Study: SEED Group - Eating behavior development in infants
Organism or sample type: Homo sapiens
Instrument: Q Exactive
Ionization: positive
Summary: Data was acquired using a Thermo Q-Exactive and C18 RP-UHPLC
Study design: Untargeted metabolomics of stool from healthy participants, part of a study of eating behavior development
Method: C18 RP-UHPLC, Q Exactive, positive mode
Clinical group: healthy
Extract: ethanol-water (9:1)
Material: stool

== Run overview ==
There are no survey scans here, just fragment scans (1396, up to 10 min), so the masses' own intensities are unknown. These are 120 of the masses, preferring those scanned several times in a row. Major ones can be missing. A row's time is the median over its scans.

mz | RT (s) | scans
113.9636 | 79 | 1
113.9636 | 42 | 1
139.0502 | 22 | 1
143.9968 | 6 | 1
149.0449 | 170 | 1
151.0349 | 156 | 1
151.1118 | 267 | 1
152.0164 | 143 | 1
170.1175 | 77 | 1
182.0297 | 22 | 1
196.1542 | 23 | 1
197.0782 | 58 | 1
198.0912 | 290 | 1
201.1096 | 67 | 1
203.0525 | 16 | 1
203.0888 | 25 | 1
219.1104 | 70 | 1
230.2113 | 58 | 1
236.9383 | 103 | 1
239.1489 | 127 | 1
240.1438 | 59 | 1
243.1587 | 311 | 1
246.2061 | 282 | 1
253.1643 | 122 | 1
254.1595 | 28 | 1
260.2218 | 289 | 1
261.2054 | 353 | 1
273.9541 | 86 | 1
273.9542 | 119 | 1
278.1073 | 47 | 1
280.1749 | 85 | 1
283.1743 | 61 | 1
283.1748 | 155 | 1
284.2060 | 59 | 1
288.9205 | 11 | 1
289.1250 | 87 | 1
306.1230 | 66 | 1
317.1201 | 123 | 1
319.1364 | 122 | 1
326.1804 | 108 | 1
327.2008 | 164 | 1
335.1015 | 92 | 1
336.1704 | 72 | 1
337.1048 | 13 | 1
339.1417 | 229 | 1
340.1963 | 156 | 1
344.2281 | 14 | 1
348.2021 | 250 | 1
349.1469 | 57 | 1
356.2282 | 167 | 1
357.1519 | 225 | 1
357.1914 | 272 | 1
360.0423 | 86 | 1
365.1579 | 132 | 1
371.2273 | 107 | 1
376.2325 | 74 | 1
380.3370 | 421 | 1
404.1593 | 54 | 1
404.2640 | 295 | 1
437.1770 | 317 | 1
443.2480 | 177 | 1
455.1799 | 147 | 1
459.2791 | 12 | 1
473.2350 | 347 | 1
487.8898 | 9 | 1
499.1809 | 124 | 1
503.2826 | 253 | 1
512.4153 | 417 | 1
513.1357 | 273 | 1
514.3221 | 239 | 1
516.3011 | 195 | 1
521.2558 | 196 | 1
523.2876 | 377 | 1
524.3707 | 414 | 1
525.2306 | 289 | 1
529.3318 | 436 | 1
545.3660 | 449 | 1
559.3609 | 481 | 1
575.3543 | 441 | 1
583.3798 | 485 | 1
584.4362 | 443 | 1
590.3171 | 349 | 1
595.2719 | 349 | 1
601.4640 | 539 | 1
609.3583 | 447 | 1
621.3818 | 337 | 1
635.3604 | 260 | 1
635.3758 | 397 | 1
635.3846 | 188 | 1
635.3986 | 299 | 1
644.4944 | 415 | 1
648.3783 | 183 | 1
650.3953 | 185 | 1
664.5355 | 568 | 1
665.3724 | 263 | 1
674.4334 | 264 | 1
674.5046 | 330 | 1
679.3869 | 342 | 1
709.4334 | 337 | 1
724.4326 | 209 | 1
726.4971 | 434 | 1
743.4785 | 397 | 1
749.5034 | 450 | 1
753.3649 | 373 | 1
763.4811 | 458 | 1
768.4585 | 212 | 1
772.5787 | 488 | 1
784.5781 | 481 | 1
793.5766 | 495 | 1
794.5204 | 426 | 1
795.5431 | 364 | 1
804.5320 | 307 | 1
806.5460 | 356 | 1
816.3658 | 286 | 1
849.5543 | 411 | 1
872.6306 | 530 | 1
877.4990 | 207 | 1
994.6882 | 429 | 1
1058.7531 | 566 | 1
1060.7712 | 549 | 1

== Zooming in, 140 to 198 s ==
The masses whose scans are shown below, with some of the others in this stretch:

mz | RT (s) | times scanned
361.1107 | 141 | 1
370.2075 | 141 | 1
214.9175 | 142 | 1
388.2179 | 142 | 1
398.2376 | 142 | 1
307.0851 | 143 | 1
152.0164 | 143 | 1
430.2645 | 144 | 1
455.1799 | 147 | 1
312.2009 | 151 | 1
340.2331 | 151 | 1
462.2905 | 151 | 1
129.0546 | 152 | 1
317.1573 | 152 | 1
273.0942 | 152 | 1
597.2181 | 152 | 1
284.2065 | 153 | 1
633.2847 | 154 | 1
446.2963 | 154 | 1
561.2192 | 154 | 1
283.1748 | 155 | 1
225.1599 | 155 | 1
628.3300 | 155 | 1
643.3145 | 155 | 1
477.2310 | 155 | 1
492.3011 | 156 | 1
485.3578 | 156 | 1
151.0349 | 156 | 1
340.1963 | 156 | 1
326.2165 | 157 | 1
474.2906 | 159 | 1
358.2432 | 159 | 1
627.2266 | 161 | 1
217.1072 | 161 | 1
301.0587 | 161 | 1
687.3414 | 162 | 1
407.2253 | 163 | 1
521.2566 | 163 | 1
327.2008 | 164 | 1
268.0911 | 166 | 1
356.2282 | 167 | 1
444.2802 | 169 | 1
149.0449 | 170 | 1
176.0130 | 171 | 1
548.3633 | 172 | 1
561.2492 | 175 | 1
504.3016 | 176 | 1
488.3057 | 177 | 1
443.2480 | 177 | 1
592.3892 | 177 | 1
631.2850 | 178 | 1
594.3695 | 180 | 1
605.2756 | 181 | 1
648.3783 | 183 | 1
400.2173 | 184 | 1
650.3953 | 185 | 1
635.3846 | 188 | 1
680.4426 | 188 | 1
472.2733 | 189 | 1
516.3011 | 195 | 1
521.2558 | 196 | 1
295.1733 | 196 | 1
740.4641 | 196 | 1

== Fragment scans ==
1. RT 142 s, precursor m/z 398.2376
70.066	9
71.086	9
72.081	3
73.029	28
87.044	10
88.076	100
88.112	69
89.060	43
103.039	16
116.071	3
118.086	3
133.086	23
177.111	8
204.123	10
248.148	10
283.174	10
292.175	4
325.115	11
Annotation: Ion formula probably C17H36NO9+. Another ion of the same compound would help confirm this. Estimated probability 0.51.
Peaks:
  204.123 = C9H18NO4+
  177.111 = C8H17O4+
  103.039 = C4H7O3+
  89.060 = C4H9O2+
  88.112 = C5H14N+
  88.076 = C4H10NO+
  87.044 = C4H7O2+
  73.029 = C3H5O2+
  71.086 = C5H11+
  70.066 = C4H8N+

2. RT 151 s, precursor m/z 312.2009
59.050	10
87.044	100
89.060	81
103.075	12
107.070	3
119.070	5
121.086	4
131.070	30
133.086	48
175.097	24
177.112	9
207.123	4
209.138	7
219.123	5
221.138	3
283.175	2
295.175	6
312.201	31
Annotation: Likely formula C13H26O7 ([M+NH4]+, ion C13H30NO7+). Estimated probability 0.80.
Peaks:
  312.201 = C13H30NO7+ precursor
  295.175 = C13H27O7+ (NH3 lost)
  219.123 = C10H19O5+
  209.138 = C9H21O5+
  207.123 = C9H19O5+
  177.112 = C8H17O4+
  131.070 = C6H11O3+
  119.070 = C5H11O3+
  103.075 = C5H11O2+
  89.060 = C4H9O2+
  87.044 = C4H7O2+
  59.050 = C3H7O+
Candidates for C13H26O7 [M+NH4]+, with the chance of each:
  0.29 COCCOCCOCCOCCOCCC(=O)OC
  0.04 OCCOCCOCCOCCOCCOCC1CO1
  0.04 COCCOCCOCCOCCOCCOCC=O
  0.63 something else

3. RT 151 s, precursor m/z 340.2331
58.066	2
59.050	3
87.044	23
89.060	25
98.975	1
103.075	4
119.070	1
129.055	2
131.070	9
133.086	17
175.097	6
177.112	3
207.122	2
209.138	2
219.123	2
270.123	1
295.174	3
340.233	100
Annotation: Ion formula probably C15H34NO7+. Another ion of the same compound would help confirm this. Estimated probability 0.80.
Peaks:
  340.233 = C15H34NO7+ precursor
  295.174 = C13H27O7+ (C2H7N lost)
  209.138 = C9H21O5+
  207.122 = C9H19O5+
  177.112 = C8H17O4+
  175.097 = C8H15O4+
  131.070 = C6H11O3+
  129.055 = C6H9O3+
  119.070 = C5H11O3+
  103.075 = C5H11O2+
  89.060 = C4H9O2+
  87.044 = C4H7O2+
  59.050 = C3H7O+
  58.066 = C3H8N+

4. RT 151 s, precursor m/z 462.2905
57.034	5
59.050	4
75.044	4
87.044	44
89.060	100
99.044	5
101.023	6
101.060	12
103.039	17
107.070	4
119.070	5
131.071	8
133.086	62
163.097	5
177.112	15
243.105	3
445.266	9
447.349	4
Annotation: Likely formula C19H40O11 ([M+NH4]+, ion C19H44NO11+). Estimated probability 0.98.
Peaks:
  445.266 = C19H41O11+ (NH3 lost)
  177.112 = C8H17O4+
  163.097 = C7H15O4+
  131.071 = C6H11O3+
  119.070 = C5H11O3+
  103.039 = C4H7O3+
  101.060 = C5H9O2+
  101.023 = C4H5O3+
  99.044 = C5H7O2+
  89.060 = C4H9O2+
  87.044 = C4H7O2+
  59.050 = C3H7O+
  57.034 = C3H5O+
Candidates for C19H40O11 [M+NH4]+, with the chance of each:
  0.08 OCCOCCOCCOCCOCCOCCOCCOCCOCC(O)CO (in silico)
  0.03 OCCOCCOCCOCCOCCOCCOCCOCCOCCOCO
  0.89 something else

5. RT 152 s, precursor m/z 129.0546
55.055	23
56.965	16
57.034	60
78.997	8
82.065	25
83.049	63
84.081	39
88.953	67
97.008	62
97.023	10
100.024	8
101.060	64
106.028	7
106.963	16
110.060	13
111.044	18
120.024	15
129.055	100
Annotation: Precursor loses H2O to 111.044, CO to 101.060, CH2O2 to 83.049, C2H2O3 to 55.055. Low-mass fragments fit 111.044 C6H7O2+, 101.060 C5H9O2+, 83.049 C5H7O+, 57.034 C3H5O+, 55.055 C4H7+.

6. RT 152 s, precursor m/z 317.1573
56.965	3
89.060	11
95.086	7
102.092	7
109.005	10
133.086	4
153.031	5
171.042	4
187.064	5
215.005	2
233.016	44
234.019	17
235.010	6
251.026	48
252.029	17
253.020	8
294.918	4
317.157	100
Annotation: Elutes with scan 2, and the two masses fit one molecule, C13H26O7, as [M+NH4]+ there and [M+Na]+ here. The ion is then C13H26NaO7+.

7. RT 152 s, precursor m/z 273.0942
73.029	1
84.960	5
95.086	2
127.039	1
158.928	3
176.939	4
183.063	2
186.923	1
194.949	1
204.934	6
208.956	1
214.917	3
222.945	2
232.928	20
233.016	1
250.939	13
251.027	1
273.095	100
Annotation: Likely inorganic or metal-containing ion. Estimated probability 0.80.

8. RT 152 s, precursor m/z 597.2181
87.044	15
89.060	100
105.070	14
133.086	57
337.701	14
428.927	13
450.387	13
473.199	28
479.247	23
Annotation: Low-mass fragments fit 105.070 C8H9+, 89.060 C4H9O2+, 87.044 C4H7O2+. Possible markers: 89.060 (polyethylene glycol unit).

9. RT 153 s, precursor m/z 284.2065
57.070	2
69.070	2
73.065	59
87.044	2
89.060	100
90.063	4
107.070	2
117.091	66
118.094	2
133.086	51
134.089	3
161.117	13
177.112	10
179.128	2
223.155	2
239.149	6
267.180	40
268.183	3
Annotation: [M+NH4]+ of C12H26O6; best candidate, uncertain: 3,6,9,12,15-Pentaoxaheptadecan-1-ol, CCOCCOCCOCCOCCOCCO. Estimated probability 0.62. Likely class: Organooxygen compounds.
Peaks:
  267.180 = C12H27O6+ (NH3 lost)
  239.149 = C10H23O6+ (C2H7N lost)
  117.091 = C6H13O2+
  89.060 = C4H9O2+
  73.065 = C4H9O+
Candidates for C12H26O6 [M+NH4]+, with the chance of each:
  0.62 3,6,9,12,15-Pentaoxaheptadecan-1-ol, CCOCCOCCOCCOCCOCCO
  0.38 something else

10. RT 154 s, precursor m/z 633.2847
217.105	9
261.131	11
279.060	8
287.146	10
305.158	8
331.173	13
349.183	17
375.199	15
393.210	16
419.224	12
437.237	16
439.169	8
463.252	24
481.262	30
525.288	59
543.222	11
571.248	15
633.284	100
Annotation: Ion formula probably C27H42N6NaO10+. Another ion of the same compound would help confirm this. Estimated probability 0.83.
Peaks:
  633.284 = C27H42N6NaO10+ precursor
  571.248 = C25H36N6NaO8+ (C2H6O2 lost)

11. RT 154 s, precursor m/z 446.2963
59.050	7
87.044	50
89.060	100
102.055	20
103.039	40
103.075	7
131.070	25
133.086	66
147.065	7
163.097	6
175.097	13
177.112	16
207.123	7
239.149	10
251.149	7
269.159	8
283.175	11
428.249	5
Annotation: Likely formula C19H40O10 ([M+NH4]+, ion C19H44NO10+). Estimated probability 0.81. Likely class: Organooxygen compounds.
Peaks:
  283.175 = C12H27O7+
  269.159 = C11H25O7+
  239.149 = C10H23O6+
  207.123 = C9H19O5+
  177.112 = C8H17O4+
  175.097 = C8H15O4+
  163.097 = C7H15O4+
  147.065 = C6H11O4+
  131.070 = C6H11O3+
  103.075 = C5H11O2+
  103.039 = C4H7O3+
  89.060 = C4H9O2+
  87.044 = C4H7O2+
  59.050 = C3H7O+

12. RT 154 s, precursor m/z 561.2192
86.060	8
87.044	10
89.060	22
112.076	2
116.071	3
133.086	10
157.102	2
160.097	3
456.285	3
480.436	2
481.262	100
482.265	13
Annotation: [M+Na]+ of C20H42O14S; best candidate, uncertain: O=S(=O)(O)OCCOCCOCCOCCOCCOCCOCCOCCOCCOCCO. Another ion of the same compound would help confirm this. Estimated probability 0.55.
Peaks:
  481.262 = C20H42NaO11+ (SO3 lost)
  89.060 = C4H9O2+
  87.044 = C4H7O2+

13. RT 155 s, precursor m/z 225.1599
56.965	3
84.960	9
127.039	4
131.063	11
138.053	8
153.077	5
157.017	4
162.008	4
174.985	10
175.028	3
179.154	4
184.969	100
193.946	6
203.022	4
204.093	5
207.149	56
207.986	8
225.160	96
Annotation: The ion is C12H21N2O2+. This scan alone may not settle the call.

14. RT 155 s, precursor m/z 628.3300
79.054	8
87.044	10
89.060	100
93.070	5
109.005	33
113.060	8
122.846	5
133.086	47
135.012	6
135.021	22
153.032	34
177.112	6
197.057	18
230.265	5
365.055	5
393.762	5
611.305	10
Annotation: Likely formula C27H45N7O10 ([M+H]+, ion C27H46N7O10+). Estimated probability 0.85. Likely class: Carboxylic acids and derivatives. This scan alone may not settle the call.
Peaks:
  611.305 = C27H43N6O10+ (NH3 lost)
  197.057 = C9H5N6+
  177.112 = C8H17O4+
  113.060 = C6H9O2+
  93.070 = C7H9+
  89.060 = C4H9O2+
  87.044 = C4H7O2+
  79.054 = C6H7+

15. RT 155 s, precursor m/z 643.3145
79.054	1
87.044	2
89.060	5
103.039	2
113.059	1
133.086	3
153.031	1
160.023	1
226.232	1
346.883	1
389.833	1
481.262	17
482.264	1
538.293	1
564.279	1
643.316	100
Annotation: Ion formula probably C26H52NaO16+. This scan alone may not settle the call. Estimated probability 0.69.
Peaks:
  643.316 = C26H52NaO16+ precursor
  481.262 = C20H42NaO11+
  113.059 = C6H9O2+
  103.039 = C4H7O3+
  89.060 = C4H9O2+
  87.044 = C4H7O2+
  79.054 = C6H7+

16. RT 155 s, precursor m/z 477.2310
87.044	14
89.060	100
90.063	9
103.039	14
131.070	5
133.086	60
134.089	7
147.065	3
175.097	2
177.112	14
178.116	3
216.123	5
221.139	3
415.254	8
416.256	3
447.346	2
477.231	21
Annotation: Ion formula probably C21H34N4NaO7+. Another ion of the same compound would help confirm this. Estimated probability 0.79.
Peaks:
  477.231 = C21H34N4NaO7+ precursor
  216.123 = C10H18NO4+
  177.112 = C8H17O4+
  131.070 = C6H11O3+
  103.039 = C4H7O3+
  89.060 = C4H9O2+
  87.044 = C4H7O2+

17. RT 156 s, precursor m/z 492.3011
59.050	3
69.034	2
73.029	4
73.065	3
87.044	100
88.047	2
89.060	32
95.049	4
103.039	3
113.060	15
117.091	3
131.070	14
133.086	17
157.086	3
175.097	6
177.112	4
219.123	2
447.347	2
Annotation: Tentatively OCCOCCOCCOCCOCCOOCCOCCOCCOCCOCCO or a related isomer (C20H42O12, [M+NH4]+). Estimated probability 0.52. Likely class: Organooxygen compounds.
Peaks:
  175.097 = C8H15O4+
  131.070 = C6H11O3+
  113.060 = C6H9O2+
  89.060 = C4H9O2+
  87.044 = C4H7O2+
  73.029 = C3H5O2+
Candidates for C20H42O12 [M+NH4]+, with the chance of each:
  0.20 OCCOCCOCCOCCOCCOOCCOCCOCCOCCOCCO
  0.80 something else

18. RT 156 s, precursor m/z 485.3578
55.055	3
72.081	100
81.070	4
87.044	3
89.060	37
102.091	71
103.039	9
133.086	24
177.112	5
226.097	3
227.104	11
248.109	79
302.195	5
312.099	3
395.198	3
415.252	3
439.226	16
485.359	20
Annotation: Ion formula probably C26H49N2O6+. Estimated probability 0.58.
Peaks:
  485.359 = C26H49N2O6+ precursor
  103.039 = C4H7O3+
  102.091 = C5H12NO+
  81.070 = C6H9+
  72.081 = C4H10N+

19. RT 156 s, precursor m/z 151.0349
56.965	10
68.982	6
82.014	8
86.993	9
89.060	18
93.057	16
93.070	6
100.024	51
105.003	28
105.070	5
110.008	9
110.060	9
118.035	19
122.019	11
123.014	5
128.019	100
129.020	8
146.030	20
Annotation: Reads as magnesium adduct ion (MgC5H7N2O2+). Estimated probability 0.79.

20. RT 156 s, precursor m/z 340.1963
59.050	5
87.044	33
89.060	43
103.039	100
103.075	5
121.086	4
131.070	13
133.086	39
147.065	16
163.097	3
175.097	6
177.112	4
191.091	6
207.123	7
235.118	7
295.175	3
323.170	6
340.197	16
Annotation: [M+NH4]+ of C14H26O8; best candidate, uncertain: 1,4,7,10,13,16,19-heptaoxacyclohenicosan-2-one, O=C1COCCOCCOCCOCCOCCOCCO1. Estimated probability 0.64.
Peaks:
  340.197 = C14H30NO8+ precursor
  323.170 = C14H27O8+ (NH3 lost)
  235.118 = C10H19O6+
  207.123 = C9H19O5+
  191.091 = C8H15O5+
  175.097 = C8H15O4+
  147.065 = C6H11O4+
  131.070 = C6H11O3+
  121.086 = C5H13O3+
  103.075 = C5H11O2+
  103.039 = C4H7O3+
  89.060 = C4H9O2+
  87.044 = C4H7O2+
  59.050 = C3H7O+
Candidates for C14H26O8 [M+NH4]+, with the chance of each:
  0.64 1,4,7,10,13,16,19-heptaoxacyclohenicosan-2-one, O=C1COCCOCCOCCOCCOCCOCCO1
  0.36 something else

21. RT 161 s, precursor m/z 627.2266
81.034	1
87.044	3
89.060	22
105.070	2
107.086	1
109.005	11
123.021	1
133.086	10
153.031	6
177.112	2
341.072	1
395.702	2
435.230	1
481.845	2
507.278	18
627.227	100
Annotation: Ion formula probably C24H44KO16+. Another ion of the same compound would help confirm this. Estimated probability 0.65.
Peaks:
  627.227 = C24H44KO16+ precursor
  177.112 = C8H17O4+
  153.031 = C6H10KO2+
  123.021 = C5H8KO+
  109.005 = C4H6KO+
  107.086 = C8H11+
  105.070 = C8H9+
  89.060 = C4H9O2+
  87.044 = C4H7O2+
  81.034 = C5H5O+

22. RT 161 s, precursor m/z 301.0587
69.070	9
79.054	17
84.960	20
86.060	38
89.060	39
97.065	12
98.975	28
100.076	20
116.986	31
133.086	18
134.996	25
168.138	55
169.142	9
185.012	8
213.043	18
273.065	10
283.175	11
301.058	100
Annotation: Likely metal adduct ion. This scan alone may not settle the call. Estimated probability 0.78.

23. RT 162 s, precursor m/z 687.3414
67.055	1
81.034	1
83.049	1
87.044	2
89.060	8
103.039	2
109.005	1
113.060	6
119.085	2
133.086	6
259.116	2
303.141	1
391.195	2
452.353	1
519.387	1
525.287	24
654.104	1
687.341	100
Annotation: Likely formula C28H56O17 ([M+Na]+, ion C28H56NaO17+). This scan alone may not settle the call. Estimated probability 0.73.
Peaks:
  687.341 = C28H56NaO17+ precursor
  525.287 = C22H46NaO12+
  391.195 = C16H32NaO9+
  303.141 = C12H24NaO7+
  259.116 = C10H20NaO6+
  119.085 = C9H11+
  113.060 = C6H9O2+
  103.039 = C4H7O3+
  89.060 = C4H9O2+
  87.044 = C4H7O2+
  83.049 = C5H7O+
  81.034 = C5H5O+
  67.055 = C5H7+
Candidates for C28H56O17 [M+Na]+, with the chance of each:
  0.13 OCCOCCOCCOCCOCCOCCOCCOCCOCCOCCOCCOC1OC(CO)C(O)C(O)C1O (in silico)
  0.87 something else

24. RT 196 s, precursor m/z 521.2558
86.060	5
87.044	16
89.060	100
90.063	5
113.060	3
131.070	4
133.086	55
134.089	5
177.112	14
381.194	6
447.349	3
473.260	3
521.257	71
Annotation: Likely formula C22H42O12 ([M+Na]+, ion C22H42NaO12+). Another ion of the same compound would help confirm this. Estimated probability 0.87.
Peaks:
  521.257 = C22H42NaO12+ precursor
  177.112 = C8H17O4+
  89.060 = C4H9O2+
  87.044 = C4H7O2+

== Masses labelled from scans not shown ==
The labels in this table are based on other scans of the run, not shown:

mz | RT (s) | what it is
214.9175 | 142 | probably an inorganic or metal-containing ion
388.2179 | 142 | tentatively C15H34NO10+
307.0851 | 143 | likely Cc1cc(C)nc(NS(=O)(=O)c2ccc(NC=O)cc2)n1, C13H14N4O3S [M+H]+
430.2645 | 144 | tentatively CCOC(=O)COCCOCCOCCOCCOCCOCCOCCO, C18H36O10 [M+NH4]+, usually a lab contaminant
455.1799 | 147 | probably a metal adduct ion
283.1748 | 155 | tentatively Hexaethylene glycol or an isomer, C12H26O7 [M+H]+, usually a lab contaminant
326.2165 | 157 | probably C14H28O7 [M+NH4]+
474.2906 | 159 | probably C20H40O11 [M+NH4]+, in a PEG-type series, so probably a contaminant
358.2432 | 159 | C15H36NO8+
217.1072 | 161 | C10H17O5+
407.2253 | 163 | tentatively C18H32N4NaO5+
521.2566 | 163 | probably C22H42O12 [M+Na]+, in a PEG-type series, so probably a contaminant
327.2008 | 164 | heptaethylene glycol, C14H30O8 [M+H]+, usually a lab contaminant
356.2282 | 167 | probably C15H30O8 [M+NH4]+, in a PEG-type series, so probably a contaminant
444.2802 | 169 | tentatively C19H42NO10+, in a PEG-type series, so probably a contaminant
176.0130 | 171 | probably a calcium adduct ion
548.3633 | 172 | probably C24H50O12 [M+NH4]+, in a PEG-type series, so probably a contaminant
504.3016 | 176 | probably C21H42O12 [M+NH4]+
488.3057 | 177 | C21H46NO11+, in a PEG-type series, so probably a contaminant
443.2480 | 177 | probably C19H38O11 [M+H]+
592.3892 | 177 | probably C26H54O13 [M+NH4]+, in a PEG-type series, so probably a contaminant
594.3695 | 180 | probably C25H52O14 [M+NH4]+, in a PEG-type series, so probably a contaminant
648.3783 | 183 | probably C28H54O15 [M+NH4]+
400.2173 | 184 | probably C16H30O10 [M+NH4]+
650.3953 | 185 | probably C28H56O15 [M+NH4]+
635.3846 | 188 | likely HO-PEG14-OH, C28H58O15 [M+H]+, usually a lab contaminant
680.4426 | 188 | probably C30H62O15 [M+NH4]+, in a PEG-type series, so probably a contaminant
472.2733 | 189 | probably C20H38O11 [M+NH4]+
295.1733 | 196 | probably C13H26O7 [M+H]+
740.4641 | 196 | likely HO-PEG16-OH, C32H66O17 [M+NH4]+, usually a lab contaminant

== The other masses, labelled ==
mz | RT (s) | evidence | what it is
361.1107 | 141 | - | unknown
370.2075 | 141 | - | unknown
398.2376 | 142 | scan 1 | tentatively C17H36NO9+
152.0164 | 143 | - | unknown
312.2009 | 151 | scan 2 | probably C13H26O7 [M+NH4]+, in a PEG-type series, so probably a contaminant
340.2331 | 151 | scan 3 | tentatively C15H34NO7+
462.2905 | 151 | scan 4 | probably C19H40O11 [M+NH4]+, in a PEG-type series, so probably a contaminant
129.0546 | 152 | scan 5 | unknown
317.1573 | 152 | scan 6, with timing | probably [M+Na]+ of the molecule that gives 312.2009 (C13H26O7), in a PEG-type series, so probably a contaminant
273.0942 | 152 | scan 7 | probably an inorganic or metal-containing ion
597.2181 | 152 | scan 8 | unknown
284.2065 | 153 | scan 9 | tentatively 3,6,9,12,15-Pentaoxaheptadecan-1-ol, C12H26O6 [M+NH4]+, usually a lab contaminant
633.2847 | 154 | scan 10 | tentatively C27H42N6NaO10+
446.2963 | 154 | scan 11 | probably C19H40O10 [M+NH4]+
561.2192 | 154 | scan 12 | tentatively O=S(=O)(O)OCCOCCOCCOCCOCCOCCOCCOCCOCCOCCO, C20H42O14S [M+Na]+, usually a lab contaminant
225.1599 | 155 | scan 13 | probably C12H21N2O2+
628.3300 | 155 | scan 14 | probably C27H45N7O10 [M+H]+
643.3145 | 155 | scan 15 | tentatively C26H52NaO16+
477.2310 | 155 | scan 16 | tentatively C21H34N4NaO7+
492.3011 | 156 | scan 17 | tentatively OCCOCCOCCOCCOCCOOCCOCCOCCOCCOCCO or an isomer, C20H42O12 [M+NH4]+, usually a lab contaminant
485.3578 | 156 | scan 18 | tentatively C26H49N2O6+
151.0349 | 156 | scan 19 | probably a magnesium adduct ion
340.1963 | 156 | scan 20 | tentatively 1,4,7,10,13,16,19-heptaoxacyclohenicosan-2-one, C14H26O8 [M+NH4]+, usually a lab contaminant
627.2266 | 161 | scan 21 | tentatively C24H44KO16+
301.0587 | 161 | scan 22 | probably a metal adduct ion
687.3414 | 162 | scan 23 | probably C28H56O17 [M+Na]+
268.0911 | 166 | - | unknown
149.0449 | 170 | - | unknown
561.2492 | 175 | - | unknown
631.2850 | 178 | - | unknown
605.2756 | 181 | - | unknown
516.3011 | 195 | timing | probably [M+NH4]+ of the molecule that gives 521.2558 (C22H42O12)
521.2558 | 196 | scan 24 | probably C22H42O12 [M+Na]+

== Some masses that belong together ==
- At 151 s, 2 masses probably come from one molecule, C13H26O7, in a PEG-type series, so probably a contaminant: 312.2009 [M+NH4]+ and 317.1573 [M+Na]+.
- At 196 s, 2 masses probably come from one molecule, C22H42O12: 521.2558 [M+Na]+ and 516.3011 [M+NH4]+.